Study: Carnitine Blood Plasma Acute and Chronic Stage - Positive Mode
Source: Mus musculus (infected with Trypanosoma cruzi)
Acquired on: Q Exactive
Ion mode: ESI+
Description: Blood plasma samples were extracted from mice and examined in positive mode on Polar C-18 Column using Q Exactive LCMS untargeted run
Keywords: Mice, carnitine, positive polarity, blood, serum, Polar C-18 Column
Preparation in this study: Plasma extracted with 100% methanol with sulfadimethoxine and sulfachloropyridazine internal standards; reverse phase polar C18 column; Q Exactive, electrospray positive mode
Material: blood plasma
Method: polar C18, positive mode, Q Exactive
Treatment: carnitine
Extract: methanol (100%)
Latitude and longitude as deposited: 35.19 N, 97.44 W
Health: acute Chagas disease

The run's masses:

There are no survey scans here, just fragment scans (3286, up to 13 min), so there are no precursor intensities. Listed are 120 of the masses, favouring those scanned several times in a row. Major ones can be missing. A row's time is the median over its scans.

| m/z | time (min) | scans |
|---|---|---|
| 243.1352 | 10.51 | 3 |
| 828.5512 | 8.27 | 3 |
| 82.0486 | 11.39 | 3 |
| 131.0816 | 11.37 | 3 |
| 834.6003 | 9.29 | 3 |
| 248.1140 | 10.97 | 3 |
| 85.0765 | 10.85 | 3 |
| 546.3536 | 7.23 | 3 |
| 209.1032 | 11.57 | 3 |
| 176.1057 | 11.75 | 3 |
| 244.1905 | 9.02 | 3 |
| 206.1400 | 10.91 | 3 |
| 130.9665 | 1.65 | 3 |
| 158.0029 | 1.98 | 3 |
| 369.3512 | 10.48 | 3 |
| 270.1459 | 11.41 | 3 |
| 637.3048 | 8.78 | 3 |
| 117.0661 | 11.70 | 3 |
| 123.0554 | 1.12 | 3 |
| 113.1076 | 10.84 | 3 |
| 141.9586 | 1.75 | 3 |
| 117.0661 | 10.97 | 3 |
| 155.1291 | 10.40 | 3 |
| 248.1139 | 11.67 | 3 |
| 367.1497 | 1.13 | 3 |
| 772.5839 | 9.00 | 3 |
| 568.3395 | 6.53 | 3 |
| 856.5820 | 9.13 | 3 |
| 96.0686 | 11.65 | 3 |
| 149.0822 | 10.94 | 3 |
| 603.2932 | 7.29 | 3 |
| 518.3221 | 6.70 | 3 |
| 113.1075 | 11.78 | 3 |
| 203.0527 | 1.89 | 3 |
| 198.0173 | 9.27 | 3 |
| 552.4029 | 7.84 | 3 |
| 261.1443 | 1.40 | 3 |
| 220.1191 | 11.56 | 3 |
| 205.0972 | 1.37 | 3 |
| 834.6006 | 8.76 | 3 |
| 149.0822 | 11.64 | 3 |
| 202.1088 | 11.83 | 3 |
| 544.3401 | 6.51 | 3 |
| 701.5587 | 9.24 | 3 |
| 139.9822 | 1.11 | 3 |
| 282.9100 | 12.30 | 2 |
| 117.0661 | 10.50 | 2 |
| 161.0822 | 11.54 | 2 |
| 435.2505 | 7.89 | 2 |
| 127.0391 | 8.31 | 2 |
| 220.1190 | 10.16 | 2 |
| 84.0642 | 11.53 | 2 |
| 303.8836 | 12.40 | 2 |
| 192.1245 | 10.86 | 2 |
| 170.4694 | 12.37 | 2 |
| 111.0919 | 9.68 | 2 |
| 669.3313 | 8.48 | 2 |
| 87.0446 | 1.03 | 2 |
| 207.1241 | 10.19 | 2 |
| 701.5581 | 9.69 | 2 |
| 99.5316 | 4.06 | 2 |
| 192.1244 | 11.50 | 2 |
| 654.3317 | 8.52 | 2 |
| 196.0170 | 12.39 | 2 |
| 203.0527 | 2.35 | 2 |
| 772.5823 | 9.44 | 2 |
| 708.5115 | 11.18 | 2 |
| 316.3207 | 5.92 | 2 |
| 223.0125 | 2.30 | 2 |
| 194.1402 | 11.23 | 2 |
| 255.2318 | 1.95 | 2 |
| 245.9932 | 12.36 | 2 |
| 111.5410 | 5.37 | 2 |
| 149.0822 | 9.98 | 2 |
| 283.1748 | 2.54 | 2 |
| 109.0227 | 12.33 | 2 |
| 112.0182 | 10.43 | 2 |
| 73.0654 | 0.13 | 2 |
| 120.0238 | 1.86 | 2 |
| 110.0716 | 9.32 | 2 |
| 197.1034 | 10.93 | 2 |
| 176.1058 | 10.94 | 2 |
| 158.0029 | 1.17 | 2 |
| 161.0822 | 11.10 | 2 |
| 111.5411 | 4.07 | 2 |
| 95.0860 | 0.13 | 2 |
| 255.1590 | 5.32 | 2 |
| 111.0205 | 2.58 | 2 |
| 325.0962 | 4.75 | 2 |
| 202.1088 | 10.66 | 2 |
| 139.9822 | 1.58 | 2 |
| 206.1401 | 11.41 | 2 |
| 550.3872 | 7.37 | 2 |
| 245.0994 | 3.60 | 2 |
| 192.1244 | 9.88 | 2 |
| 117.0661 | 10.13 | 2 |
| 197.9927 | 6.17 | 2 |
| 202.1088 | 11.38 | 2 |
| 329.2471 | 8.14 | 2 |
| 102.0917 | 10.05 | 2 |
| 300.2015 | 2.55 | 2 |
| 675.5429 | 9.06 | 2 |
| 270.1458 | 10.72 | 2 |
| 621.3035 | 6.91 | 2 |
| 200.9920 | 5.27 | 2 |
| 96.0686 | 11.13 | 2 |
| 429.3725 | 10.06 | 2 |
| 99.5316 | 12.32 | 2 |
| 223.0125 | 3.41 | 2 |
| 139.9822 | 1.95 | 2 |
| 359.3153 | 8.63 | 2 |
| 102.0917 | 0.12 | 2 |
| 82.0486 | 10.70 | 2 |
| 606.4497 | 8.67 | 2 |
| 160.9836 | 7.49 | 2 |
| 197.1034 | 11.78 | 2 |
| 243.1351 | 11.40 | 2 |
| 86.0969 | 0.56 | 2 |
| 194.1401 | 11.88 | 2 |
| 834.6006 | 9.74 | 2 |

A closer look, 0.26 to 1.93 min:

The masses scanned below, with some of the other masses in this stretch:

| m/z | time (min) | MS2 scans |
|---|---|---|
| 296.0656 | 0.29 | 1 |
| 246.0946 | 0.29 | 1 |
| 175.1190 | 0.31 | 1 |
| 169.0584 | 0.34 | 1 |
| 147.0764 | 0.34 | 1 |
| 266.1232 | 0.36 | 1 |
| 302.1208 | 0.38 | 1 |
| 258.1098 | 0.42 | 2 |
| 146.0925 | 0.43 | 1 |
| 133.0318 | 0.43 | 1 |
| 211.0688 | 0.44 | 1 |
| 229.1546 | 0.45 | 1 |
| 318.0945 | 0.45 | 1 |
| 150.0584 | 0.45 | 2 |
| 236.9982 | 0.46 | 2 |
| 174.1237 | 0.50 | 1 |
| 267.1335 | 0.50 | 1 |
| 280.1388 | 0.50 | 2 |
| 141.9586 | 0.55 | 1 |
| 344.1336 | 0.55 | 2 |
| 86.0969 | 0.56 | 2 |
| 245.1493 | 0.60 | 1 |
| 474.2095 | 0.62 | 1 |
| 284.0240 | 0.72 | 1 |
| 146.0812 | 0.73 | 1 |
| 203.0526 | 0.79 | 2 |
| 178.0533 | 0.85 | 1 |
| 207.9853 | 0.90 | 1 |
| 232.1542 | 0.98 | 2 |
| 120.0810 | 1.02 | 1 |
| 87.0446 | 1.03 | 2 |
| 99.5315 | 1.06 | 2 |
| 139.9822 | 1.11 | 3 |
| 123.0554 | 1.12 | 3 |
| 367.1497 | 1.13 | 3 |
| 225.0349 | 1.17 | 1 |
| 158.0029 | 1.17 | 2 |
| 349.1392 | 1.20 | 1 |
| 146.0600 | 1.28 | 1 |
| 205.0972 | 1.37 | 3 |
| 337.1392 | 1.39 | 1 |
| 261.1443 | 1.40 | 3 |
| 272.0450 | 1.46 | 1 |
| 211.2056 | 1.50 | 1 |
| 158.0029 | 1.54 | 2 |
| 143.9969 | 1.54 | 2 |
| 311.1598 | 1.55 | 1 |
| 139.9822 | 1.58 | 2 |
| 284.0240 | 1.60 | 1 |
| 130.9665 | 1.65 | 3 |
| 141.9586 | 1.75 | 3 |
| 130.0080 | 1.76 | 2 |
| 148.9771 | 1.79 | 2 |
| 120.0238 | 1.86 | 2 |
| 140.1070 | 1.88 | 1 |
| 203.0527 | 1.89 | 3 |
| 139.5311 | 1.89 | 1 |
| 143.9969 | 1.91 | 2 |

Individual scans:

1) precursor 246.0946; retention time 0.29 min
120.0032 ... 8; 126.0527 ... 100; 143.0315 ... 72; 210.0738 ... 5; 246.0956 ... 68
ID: C8H17NNaO6+; most likely C8H17NO6 as [M+Na]+. No structure assigned. Estimated probability 0.99. Likely class: Organooxygen compounds.
Annotated peaks: 126.0527 = C4H9NNaO2+ loss of C4H8O4; 143.0315 = C4H8NaO4+ loss of C4H9NO2; 246.0956 = C8H17NNaO6+ precursor
Ranked candidates for C8H17NO6 [M+Na]+: 20% O=CC(NCCO)C(O)C(O)C(O)CO (in silico); 6% 2-(2-aminoethoxy)-3,4,5,6-tetrahydroxyhexanal, NCCOC(C=O)C(O)C(O)C(O)CO; 74% none of these

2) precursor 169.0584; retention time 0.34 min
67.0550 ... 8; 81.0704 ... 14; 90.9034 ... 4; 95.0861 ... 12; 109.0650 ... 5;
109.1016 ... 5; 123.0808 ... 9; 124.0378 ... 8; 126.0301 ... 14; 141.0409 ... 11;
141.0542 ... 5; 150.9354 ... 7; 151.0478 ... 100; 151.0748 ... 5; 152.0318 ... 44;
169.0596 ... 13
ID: C5H10N2NaO3+; most likely C5H10N2O3 as [M+Na]+. No structure assigned. Estimated probability 0.94. Likely class: Carboxylic acids and derivatives.
Annotated peaks: 67.0550 = C5H7+ loss of H3N2NaO3; 124.0378 = C4H7NNaO2+ loss of CH3NO; 151.0478 = C5H8N2NaO2+ loss of H2O; 152.0318 = C5H7NNaO3+ loss of NH3; 169.0596 = C5H10N2NaO3+ precursor
Ranked candidates for C5H10N2O3 [M+Na]+: 42% Glutamine, NC(=O)CCC(N)C(=O)O; 58% none of these

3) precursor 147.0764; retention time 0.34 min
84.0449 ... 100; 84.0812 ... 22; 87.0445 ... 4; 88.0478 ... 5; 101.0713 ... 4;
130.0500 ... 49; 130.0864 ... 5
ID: Elutes with scan 2, and the two masses fit one molecule, C5H10N2O3, as [M+Na]+ there and [M+H]+ here. Glutamine, C5H10N2O3, [M+H]+, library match (level 2). SMILES N=C(O)CCC(N)C(=O)O Stereochemistry is not determined. Class: Organic acids and derivatives / Carboxylic acids and derivatives.
Annotated peaks: 84.0449 = C4H6NO+ loss of CH5NO2; 101.0713 = C4H9N2O+ loss of CH2O2; 130.0500 = C5H8NO3+ loss of NH3

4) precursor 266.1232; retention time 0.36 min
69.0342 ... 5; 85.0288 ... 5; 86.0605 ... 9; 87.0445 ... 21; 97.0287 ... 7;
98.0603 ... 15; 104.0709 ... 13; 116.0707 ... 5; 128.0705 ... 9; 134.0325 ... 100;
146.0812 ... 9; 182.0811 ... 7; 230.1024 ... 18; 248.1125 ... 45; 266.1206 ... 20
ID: C10H20NO7+; most likely C10H19NO7 as [M+H]+. No structure assigned. Estimated probability 0.92. Likely class: Carboxylic acids and derivatives.
Annotated peaks: 69.0342 = C4H5O+ loss of C6H15NO6; 85.0288 = C4H5O2+ loss of C6H15NO5; 86.0605 = C4H8NO+ loss of C6H12O6; 87.0445 = C4H7O2+ loss of C6H13NO5; 97.0287 = C5H5O2+; 98.0603 = C5H8NO+ loss of C5H12O6; 104.0709 = C4H10NO2+ loss of C6H10O5; 116.0707 = C5H10NO2+ loss of C5H10O5; 128.0705 = C6H10NO2+ loss of C4H10O5; 146.0812 = C6H12NO3+ loss of C4H8O4; 182.0811 = C9H12NO3+; 230.1024 = C10H16NO5+ loss of 2 H2O; 248.1125 = C10H18NO6+ loss of H2O
Ranked candidates for C10H19NO7 [M+H]+: 29% 1-[(3-carboxypropyl)amino]-1-deoxy-fructofuranose, O=C(O)CCCNCC1(O)OC(CO)C(O)C1O; 9% O=C(O)CCCNCC1(O)OCC(O)C(O)C1O; 6% O=C(O)CCCNC1C(O)OC(CO)C(O)C1O; 4% O=C(O)CCCNCC(=O)C(O)C(O)C(O)CO; 3% O=C(O)CCCNCC1OC(O)(CO)C(O)C1O; 49% none of these

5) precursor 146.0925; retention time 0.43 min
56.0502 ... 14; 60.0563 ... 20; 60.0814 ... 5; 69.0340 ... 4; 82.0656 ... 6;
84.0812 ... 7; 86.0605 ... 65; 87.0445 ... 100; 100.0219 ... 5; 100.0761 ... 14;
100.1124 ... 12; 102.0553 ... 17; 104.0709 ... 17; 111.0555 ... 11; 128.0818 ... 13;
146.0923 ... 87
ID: C5H12N3O2+; most likely C5H11N3O2 as [M+H]+. No structure assigned. Estimated probability 0.99. Likely class: Carboxylic acids and derivatives.
Annotated peaks: 56.0502 = C3H6N+ loss of C2H6N2O2; 60.0814 = C3H10N+ loss of C2H2N2O2; 69.0340 = C4H5O+ loss of CH7N3O; 86.0605 = C4H8NO+ loss of CH4N2O; 87.0445 = C4H7O2+ loss of CH5N3; 102.0553 = C4H8NO2+ loss of CH4N2; 104.0709 = C4H10NO2+ loss of CH2N2; 111.0555 = C5H7N2O+ loss of H2O + NH3; 128.0818 = C5H10N3O+ loss of H2O; 146.0923 = C5H12N3O2+ precursor

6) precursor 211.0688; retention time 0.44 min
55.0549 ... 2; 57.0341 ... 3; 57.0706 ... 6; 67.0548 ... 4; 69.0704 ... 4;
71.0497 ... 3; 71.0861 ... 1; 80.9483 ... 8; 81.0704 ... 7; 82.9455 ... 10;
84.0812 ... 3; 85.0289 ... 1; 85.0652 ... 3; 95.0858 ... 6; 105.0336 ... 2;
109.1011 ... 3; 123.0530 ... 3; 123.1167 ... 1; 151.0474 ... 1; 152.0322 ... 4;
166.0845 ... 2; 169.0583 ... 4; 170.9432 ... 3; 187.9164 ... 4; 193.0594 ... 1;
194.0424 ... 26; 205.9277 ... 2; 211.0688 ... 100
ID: Likely Aceglutamide, CC(=O)NC(CCC(N)=O)C(=O)O (C7H12N2O4, [M+Na]+). Estimated probability 0.72. Likely class: Carboxylic acids and derivatives. This ion alone may not settle the call.
Annotated peaks: 55.0549 = C4H7+ loss of C3H5N2NaO4; 57.0341 = C3H5O+ loss of C4H7N2NaO3; 57.0706 = C4H9+ loss of C3H3N2NaO4; 67.0548 = C5H7+ loss of C2H5N2NaO4; 69.0704 = C5H9+ loss of C2H3N2NaO4; 71.0497 = C4H7O+ loss of C3H5N2NaO3; 71.0861 = C5H11+ loss of C2HN2NaO4; 81.0704 = C6H9+ loss of CH3N2NaO4; 84.0812 = C5H10N+ loss of C2H2NNaO4; 85.0289 = C4H5O2+ loss of C3H7N2NaO2; 85.0652 = C5H9O+ loss of C2H3N2NaO3; 95.0858 = C7H11+ loss of HN2NaO4; 105.0336 = C7H5O+; 123.0530 = C4H8N2NaO+ loss of C3H4O3; 151.0474 = C5H8N2NaO2+ loss of C2H4O2; 152.0322 = C5H7NNaO3+ loss of C2H5NO; 169.0583 = C5H10N2NaO3+ loss of C2H2O; 193.0594 = C7H10N2NaO3+ loss of H2O; 194.0424 = C7H9NNaO4+ loss of NH3; 211.0688 = C7H12N2NaO4+ precursor

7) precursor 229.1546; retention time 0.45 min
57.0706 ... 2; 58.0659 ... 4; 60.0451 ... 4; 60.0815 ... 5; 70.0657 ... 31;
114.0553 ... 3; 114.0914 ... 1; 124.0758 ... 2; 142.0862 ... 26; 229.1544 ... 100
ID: [M]+ of C11H21N2O3; best candidate, uncertain: Tmap, CC(C(=O)N1CCCC1C(=O)[O-])[N+](C)(C)C. Estimated probability 0.69. Likely class: Carboxylic acids and derivatives.
Annotated peaks: 57.0706 = C4H9+ loss of C7H12N2O3; 58.0659 = C3H8N+ loss of C8H13NO3; 60.0451 = C2H6NO+ loss of C9H15NO2; 60.0815 = C3H10N+ loss of C8H11NO3; 70.0657 = C4H8N+ loss of C7H13NO3; 114.0553 = C5H8NO2+ loss of C6H13NO; 114.0914 = C6H12NO+ loss of C5H9NO2; 124.0758 = C7H10NO+ loss of C4H11NO2; 142.0862 = C7H12NO2+ loss of C4H9NO; 229.1544 = C11H21N2O3+ precursor
Ranked candidates for C11H20N2O3 [M]+: 69% Tmap, CC(C(=O)N1CCCC1C(=O)[O-])[N+](C)(C)C; 31% none of these

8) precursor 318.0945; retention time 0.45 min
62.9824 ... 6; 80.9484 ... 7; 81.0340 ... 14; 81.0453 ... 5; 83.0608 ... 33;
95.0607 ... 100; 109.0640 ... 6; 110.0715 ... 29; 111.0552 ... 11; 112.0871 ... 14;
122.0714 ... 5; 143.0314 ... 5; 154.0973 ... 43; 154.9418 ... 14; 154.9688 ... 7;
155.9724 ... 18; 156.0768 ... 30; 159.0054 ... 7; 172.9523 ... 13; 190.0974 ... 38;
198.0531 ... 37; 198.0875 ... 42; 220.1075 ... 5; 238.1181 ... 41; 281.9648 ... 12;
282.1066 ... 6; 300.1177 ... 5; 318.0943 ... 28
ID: Ion formula probably C11H21KNO7+. This ion alone may not settle the call.

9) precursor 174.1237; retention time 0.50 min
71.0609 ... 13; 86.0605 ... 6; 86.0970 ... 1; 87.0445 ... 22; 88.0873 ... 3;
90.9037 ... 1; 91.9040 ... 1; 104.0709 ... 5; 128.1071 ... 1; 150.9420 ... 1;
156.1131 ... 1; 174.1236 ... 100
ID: C7H16N3O2+; most likely C7H15N3O2 as [M+H]+. No structure assigned. Estimated probability 0.84. Likely class: Carboxylic acids and derivatives.
Annotated peaks: 71.0609 = C3H7N2+ loss of C4H9NO2; 86.0605 = C4H8NO+ loss of C3H8N2O; 86.0970 = C5H12N+ loss of C2H4N2O2; 87.0445 = C4H7O2+ loss of C3H9N3; 88.0873 = C3H10N3+ loss of C4H6O2; 104.0709 = C4H10NO2+ loss of C3H6N2; 156.1131 = C7H14N3O+ loss of H2O; 174.1236 = C7H16N3O2+ precursor
Ranked candidates for C7H15N3O2 [M+H]+: 16% 4-[[amino(dimethylamino)methylidene]amino]butanoic acid, CN(C)C(N)=NCCCC(=O)O; 14% CN=C(NC)NCCCC(=O)O (in silico); 70% none of these

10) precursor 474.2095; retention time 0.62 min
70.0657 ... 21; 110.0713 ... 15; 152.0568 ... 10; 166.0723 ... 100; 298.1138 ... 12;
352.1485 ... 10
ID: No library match. Ranked ion formulas (unconfirmed): C21H36N3O5S2+ 0.26. Low-mass fragments fit 110.0713 C5H8N3+, 70.0657 C4H8N+.

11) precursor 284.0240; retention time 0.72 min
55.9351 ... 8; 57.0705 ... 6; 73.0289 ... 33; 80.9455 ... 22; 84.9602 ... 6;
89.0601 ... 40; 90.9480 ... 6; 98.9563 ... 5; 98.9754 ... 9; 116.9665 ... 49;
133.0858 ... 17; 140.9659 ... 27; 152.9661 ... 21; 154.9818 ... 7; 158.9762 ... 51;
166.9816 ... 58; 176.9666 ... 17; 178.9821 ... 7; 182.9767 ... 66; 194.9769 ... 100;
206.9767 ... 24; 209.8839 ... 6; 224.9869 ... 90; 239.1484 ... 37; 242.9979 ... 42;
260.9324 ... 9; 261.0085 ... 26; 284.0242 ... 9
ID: Reads as inorganic or metal-containing ion. Estimated probability 0.80.

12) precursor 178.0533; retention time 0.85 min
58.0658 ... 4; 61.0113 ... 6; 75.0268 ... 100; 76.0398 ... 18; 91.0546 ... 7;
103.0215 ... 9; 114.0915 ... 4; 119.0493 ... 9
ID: C6H12NO3S+; most likely C6H11NO3S as [M+H]+. No structure assigned. Estimated probability 0.98. Likely class: Carboxylic acids and derivatives.
Annotated peaks: 58.0658 = C3H8N+ loss of C3H4O3S; 61.0113 = C2H5S+ loss of C4H7NO3; 75.0268 = C3H7S+ loss of C3H5NO3; 76.0398 = C2H6NO2+ loss of C4H6OS; 103.0215 = C4H7OS+ loss of C2H5NO2; 114.0915 = C6H12NO+ loss of O2S
Ranked candidates for C6H11NO3S [M+H]+: 20% 2-(3-methylsulfanylpropanoylamino)acetic acid, CSCCC(=O)NCC(=O)O (in silico); 80% none of these

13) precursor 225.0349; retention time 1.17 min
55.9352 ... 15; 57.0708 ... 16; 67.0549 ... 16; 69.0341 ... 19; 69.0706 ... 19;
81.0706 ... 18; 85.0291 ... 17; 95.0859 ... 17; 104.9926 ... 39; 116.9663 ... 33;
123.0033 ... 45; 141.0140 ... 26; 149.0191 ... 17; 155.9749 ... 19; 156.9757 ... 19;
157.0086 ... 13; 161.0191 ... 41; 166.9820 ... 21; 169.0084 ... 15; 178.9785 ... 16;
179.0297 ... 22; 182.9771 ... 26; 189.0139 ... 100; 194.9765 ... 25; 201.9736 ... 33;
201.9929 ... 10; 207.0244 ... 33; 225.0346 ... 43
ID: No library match. Ranked ion formulas (unconfirmed): C7H14O4PS+ 0.10. Mass differences fit H2O to 207.0244, 2 H2O to 189.0139, CH2O2 to 179.0297, CH2O2 + H2O to 161.0191. Low-mass fragments fit 85.0291 C4H5O2+, 69.0341 C4H5O+, 67.0549 C5H7+.

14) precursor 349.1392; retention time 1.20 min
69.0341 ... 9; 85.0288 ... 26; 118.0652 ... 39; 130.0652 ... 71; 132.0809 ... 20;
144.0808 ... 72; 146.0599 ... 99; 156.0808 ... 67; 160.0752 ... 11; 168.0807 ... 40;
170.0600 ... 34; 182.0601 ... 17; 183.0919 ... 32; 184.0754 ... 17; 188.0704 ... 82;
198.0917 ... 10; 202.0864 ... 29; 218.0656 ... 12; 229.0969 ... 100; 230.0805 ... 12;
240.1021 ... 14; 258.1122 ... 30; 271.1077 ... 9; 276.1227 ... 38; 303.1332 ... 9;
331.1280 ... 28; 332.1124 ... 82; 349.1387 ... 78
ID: C17H21N2O6+; most likely C17H20N2O6 as [M+H]+. No structure assigned. Estimated probability 0.84.
Annotated peaks: 69.0341 = C4H5O+; 85.0288 = C4H5O2+; 118.0652 = C8H8N+; 130.0652 = C9H8N+; 132.0809 = C9H10N+; 144.0808 = C10H10N+; 146.0599 = C9H8NO+; 156.0808 = C11H10N+ loss of C6H11NO6; 160.0752 = C10H10NO+ loss of C7H11NO5; 168.0807 = C12H10N+ loss of C5H11NO6; 170.0600 = C11H8NO+ loss of C6H13NO5; 182.0601 = C12H8NO+ loss of C5H13NO5; 183.0919 = C12H11N2+ loss of C5H10O6; 184.0754 = C12H10NO+ loss of C5H11NO5; 188.0704 = C11H10NO2+ loss of C6H11NO4; 198.0917 = C13H12NO+ loss of C4H9NO5; 202.0864 = C12H12NO2+ loss of C5H9NO4; 218.0656 = C8H12NO6+ loss of C9H9N; 229.0969 = C13H13N2O2+ loss of C4H8O4; 240.1021 = C15H14NO2+ loss of C2H7NO4; 258.1122 = C15H16NO3+ loss of C2H5NO3; 271.1077 = C15H15N2O3+ loss of C2H6O3; 276.1227 = C15H18NO4+ loss of C2H3NO2; 332.1124 = C17H18NO6+ loss of NH3; 349.1387 = C17H21N2O6+ precursor

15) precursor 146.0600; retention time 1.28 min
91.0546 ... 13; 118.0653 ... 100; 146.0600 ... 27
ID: The ion is C9H8NO+. Estimated probability 1.00.
Annotated peaks: 91.0546 = C7H7+ loss of C2HNO; 118.0653 = C8H8N+ loss of CO; 146.0600 = C9H8NO+ precursor

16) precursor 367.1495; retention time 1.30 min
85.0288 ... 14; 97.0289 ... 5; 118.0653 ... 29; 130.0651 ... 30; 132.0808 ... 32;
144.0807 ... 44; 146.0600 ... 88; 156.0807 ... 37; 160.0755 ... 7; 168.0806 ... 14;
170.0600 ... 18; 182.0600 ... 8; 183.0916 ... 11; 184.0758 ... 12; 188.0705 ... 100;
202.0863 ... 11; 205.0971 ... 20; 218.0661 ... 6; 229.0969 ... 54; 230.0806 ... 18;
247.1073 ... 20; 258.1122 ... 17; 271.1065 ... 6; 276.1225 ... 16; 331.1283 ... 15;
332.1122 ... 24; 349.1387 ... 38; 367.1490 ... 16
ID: Formula C17H22N2O7, ion [M+H]+. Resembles 1-beta-D-Glucopyranosyl-L-tryptophan (NC(Cc1cn(C2OC(CO)C(O)C(O)C2O)c2ccccc12)C(=O)O) but not peak for peak; possibly an isomer. Class: Nucleosides, nucleotides, and analogues / Nucleoside and nucleotide analogues.
Annotated peaks: 85.0288 = C4H5O2+; 118.0653 = C8H8N+; 130.0651 = C9H8N+; 132.0808 = C9H10N+; 144.0807 = C10H10N+; 146.0600 = C9H8NO+; 156.0807 = C11H10N+; 160.0755 = C10H10NO+; 168.0806 = C12H10N+ loss of C5H13NO7; 170.0600 = C11H8NO+ loss of C6H15NO6; 182.0600 = C12H8NO+; 183.0916 = C12H11N2+ loss of C5H12O7; 184.0758 = C12H10NO+ loss of C5H13NO6; 188.0705 = C11H10NO2+ loss of C6H13NO5; 202.0863 = C12H12NO2+ loss of C5H11NO5; 218.0661 = C8H12NO6+ loss of C9H11NO; 229.0969 = C13H13N2O2+ loss of C4H10O5; 258.1122 = C15H16NO3+ loss of C2H7NO4; 367.1490 = C17H23N2O7+ precursor

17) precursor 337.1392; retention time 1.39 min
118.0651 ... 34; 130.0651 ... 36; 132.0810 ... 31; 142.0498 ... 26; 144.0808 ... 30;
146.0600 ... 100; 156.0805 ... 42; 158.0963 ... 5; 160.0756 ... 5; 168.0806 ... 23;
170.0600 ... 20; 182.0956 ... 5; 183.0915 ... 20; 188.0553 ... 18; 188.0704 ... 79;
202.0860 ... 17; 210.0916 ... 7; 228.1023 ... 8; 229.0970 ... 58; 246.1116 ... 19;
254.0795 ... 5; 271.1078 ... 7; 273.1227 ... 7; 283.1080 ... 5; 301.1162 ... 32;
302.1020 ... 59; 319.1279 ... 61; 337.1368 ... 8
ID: C16H21N2O6+; most likely C16H20N2O6 as [M+H]+. No structure assigned. Estimated probability 0.99.
Annotated peaks: 118.0651 = C8H8N+; 130.0651 = C9H8N+; 132.0810 = C9H10N+; 142.0498 = C6H8NO3+ loss of C10H13NO3; 144.0808 = C10H10N+ loss of C6H11NO6; 146.0600 = C9H8NO+ loss of C7H13NO5; 156.0805 = C11H10N+ loss of C5H11NO6; 158.0963 = C11H12N+ loss of C5H9NO6; 160.0756 = C10H10NO+ loss of C6H11NO5; 168.0806 = C12H10N+ loss of C4H11NO6; 170.0600 = C11H8NO+ loss of C5H13NO5; 183.0915 = C12H11N2+ loss of C4H10O6; 188.0553 = C7H10NO5+ loss of C9H11NO; 188.0704 = C11H10NO2+ loss of C5H11NO4; 202.0860 = C12H12NO2+ loss of C4H9NO4; 210.0916 = C14H12NO+; 228.1023 = C14H14NO2+ loss of C2H7NO4; 229.0970 = C13H13N2O2+ loss of C3H8O4; 271.1078 = C15H15N2O3+; 283.1080 = C16H15N2O3+ loss of 3 H2O; 302.1020 = C16H16NO5+ loss of H2O + NH3; 337.1368 = C16H21N2O6+ precursor
Ranked candidates for C16H20N2O6 [M+H]+: 8% NC(Cc1cn(C2OCC(O)C(O)C2O)c2ccccc12)C(=O)O; 8% NC(Cc1c(C2OCC(O)C(O)C2O)[nH]c2ccccc12)C(=O)O; 5% NC(Cc1cn(C2OC(CO)C(O)C2O)c2ccccc12)C(=O)O (in silico); 5% O=C(O)C1Cc2c([nH]c3ccccc23)C(C(O)C(O)C(O)CO)N1; 74% none of these

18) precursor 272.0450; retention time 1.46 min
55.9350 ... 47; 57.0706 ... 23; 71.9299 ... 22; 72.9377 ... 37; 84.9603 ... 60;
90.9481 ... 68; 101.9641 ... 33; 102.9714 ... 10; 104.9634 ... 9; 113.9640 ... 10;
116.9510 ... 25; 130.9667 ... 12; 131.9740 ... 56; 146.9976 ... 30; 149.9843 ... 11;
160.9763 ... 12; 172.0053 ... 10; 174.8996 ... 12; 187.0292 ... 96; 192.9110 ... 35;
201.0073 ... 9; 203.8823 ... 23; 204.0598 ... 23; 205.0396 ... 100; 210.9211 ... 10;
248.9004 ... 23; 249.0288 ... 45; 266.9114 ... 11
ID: Reads as inorganic or metal-containing ion. Estimated probability 0.65.

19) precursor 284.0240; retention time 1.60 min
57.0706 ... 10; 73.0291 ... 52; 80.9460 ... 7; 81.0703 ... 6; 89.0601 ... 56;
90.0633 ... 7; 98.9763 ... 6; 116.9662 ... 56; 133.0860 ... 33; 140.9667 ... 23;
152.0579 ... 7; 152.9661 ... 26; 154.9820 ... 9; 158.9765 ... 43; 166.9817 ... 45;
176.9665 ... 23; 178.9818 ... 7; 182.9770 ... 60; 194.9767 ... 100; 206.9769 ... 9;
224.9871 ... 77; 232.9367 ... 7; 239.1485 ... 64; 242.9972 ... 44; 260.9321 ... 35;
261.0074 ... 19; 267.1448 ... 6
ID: Reads as inorganic or metal-containing ion. Estimated probability 0.80.

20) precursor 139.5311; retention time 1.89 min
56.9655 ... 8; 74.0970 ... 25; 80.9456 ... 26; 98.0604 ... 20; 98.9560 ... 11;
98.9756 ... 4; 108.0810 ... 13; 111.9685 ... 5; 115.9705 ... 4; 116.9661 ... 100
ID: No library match. No confident formula.

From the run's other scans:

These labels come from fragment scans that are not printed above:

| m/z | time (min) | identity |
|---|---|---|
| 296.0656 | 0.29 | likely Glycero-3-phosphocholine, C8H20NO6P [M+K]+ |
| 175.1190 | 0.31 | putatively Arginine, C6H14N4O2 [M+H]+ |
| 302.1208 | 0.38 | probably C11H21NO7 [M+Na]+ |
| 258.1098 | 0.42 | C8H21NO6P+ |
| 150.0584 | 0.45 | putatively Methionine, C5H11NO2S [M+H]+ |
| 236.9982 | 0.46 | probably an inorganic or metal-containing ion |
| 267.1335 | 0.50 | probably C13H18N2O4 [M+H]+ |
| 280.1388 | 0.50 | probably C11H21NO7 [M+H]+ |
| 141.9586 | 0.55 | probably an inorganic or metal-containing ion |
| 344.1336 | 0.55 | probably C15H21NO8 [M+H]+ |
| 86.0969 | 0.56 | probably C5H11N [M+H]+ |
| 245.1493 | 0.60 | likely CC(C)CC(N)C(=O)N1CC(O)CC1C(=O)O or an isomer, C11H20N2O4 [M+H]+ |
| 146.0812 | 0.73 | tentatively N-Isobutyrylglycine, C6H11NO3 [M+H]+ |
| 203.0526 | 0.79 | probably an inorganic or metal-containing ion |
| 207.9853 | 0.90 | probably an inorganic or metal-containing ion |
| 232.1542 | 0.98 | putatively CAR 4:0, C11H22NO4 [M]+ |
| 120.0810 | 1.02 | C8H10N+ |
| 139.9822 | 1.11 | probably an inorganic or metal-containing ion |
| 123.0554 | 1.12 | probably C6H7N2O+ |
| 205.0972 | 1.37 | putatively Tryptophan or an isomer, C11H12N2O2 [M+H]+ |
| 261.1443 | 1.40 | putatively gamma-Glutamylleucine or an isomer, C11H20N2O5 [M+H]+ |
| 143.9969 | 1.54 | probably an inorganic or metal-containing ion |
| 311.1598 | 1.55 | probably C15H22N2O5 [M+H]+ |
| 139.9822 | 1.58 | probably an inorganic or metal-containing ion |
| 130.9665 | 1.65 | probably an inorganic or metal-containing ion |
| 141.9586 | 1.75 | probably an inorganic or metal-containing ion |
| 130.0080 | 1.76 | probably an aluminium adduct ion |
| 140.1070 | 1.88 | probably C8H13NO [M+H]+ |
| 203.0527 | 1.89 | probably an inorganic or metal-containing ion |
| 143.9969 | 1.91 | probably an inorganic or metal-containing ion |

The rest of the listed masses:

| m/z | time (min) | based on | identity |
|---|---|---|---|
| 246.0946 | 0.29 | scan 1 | probably C8H17NO6 [M+Na]+ |
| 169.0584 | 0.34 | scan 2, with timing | probably [M+Na]+ of the molecule that gives 147.0764 (putatively Glutamine) |
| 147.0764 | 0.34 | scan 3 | putatively Glutamine, C5H10N2O3 [M+H]+ |
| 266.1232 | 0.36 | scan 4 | probably C10H19NO7 [M+H]+ |
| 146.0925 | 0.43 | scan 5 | probably C5H11N3O2 [M+H]+ |
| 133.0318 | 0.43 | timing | probably [M+H-NH3]+ of the molecule that gives 150.0584 (putatively Methionine) |
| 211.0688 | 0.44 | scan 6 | likely Aceglutamide, C7H12N2O4 [M+Na]+ |
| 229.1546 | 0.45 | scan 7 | tentatively Tmap, C11H21N2O3 [M]+ |
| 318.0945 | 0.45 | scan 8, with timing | probably [M+K]+ of the molecule that gives 280.1388 (C11H21NO7) |
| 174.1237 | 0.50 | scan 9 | probably C7H15N3O2 [M+H]+ |
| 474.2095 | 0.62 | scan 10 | not assigned |
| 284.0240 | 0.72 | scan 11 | probably an inorganic or metal-containing ion |
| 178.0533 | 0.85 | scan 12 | probably C6H11NO3S [M+H]+ |
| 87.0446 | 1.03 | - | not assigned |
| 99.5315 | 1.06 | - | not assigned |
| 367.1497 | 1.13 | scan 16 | tentatively 1-beta-D-Glucopyranosyl-L-tryptophan or an isomer, C17H22N2O7 [M+H]+ |
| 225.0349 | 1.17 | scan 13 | not assigned |
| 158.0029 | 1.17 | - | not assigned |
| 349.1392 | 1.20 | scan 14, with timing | probably [M+H-H2O]+ of the molecule that gives 367.1497 (tentatively 1-beta-D-Glucopyranosyl-L-tryptophan or an isomer) |
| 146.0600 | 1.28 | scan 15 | C9H8NO+ |
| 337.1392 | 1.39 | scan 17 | probably C16H20N2O6 [M+H]+ |
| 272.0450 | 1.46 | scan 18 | probably an inorganic or metal-containing ion |
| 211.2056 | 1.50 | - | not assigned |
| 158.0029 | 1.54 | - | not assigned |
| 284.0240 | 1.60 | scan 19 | probably an inorganic or metal-containing ion |
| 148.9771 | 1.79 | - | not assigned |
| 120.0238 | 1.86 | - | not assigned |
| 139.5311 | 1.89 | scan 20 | not assigned |

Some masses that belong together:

- At 0.34 min, 2 masses probably come from one molecule, putatively Glutamine (C5H10N2O3): 147.0764 [M+H]+ and 169.0584 [M+Na]+.
- At 0.45 min, 2 masses probably come from one molecule, putatively Methionine (C5H11NO2S): 150.0584 [M+H]+ and 133.0318 [M+H-NH3]+.
- At 0.50 min, 2 masses probably come from one molecule, C11H21NO7: 280.1388 [M+H]+ and 318.0945 [M+K]+.
- At 1.13 min, 2 masses probably come from one molecule, tentatively 1-beta-D-Glucopyranosyl-L-tryptophan or an isomer (C17H22N2O7): 367.1497 [M+H]+ and 349.1392 [M+H-H2O]+.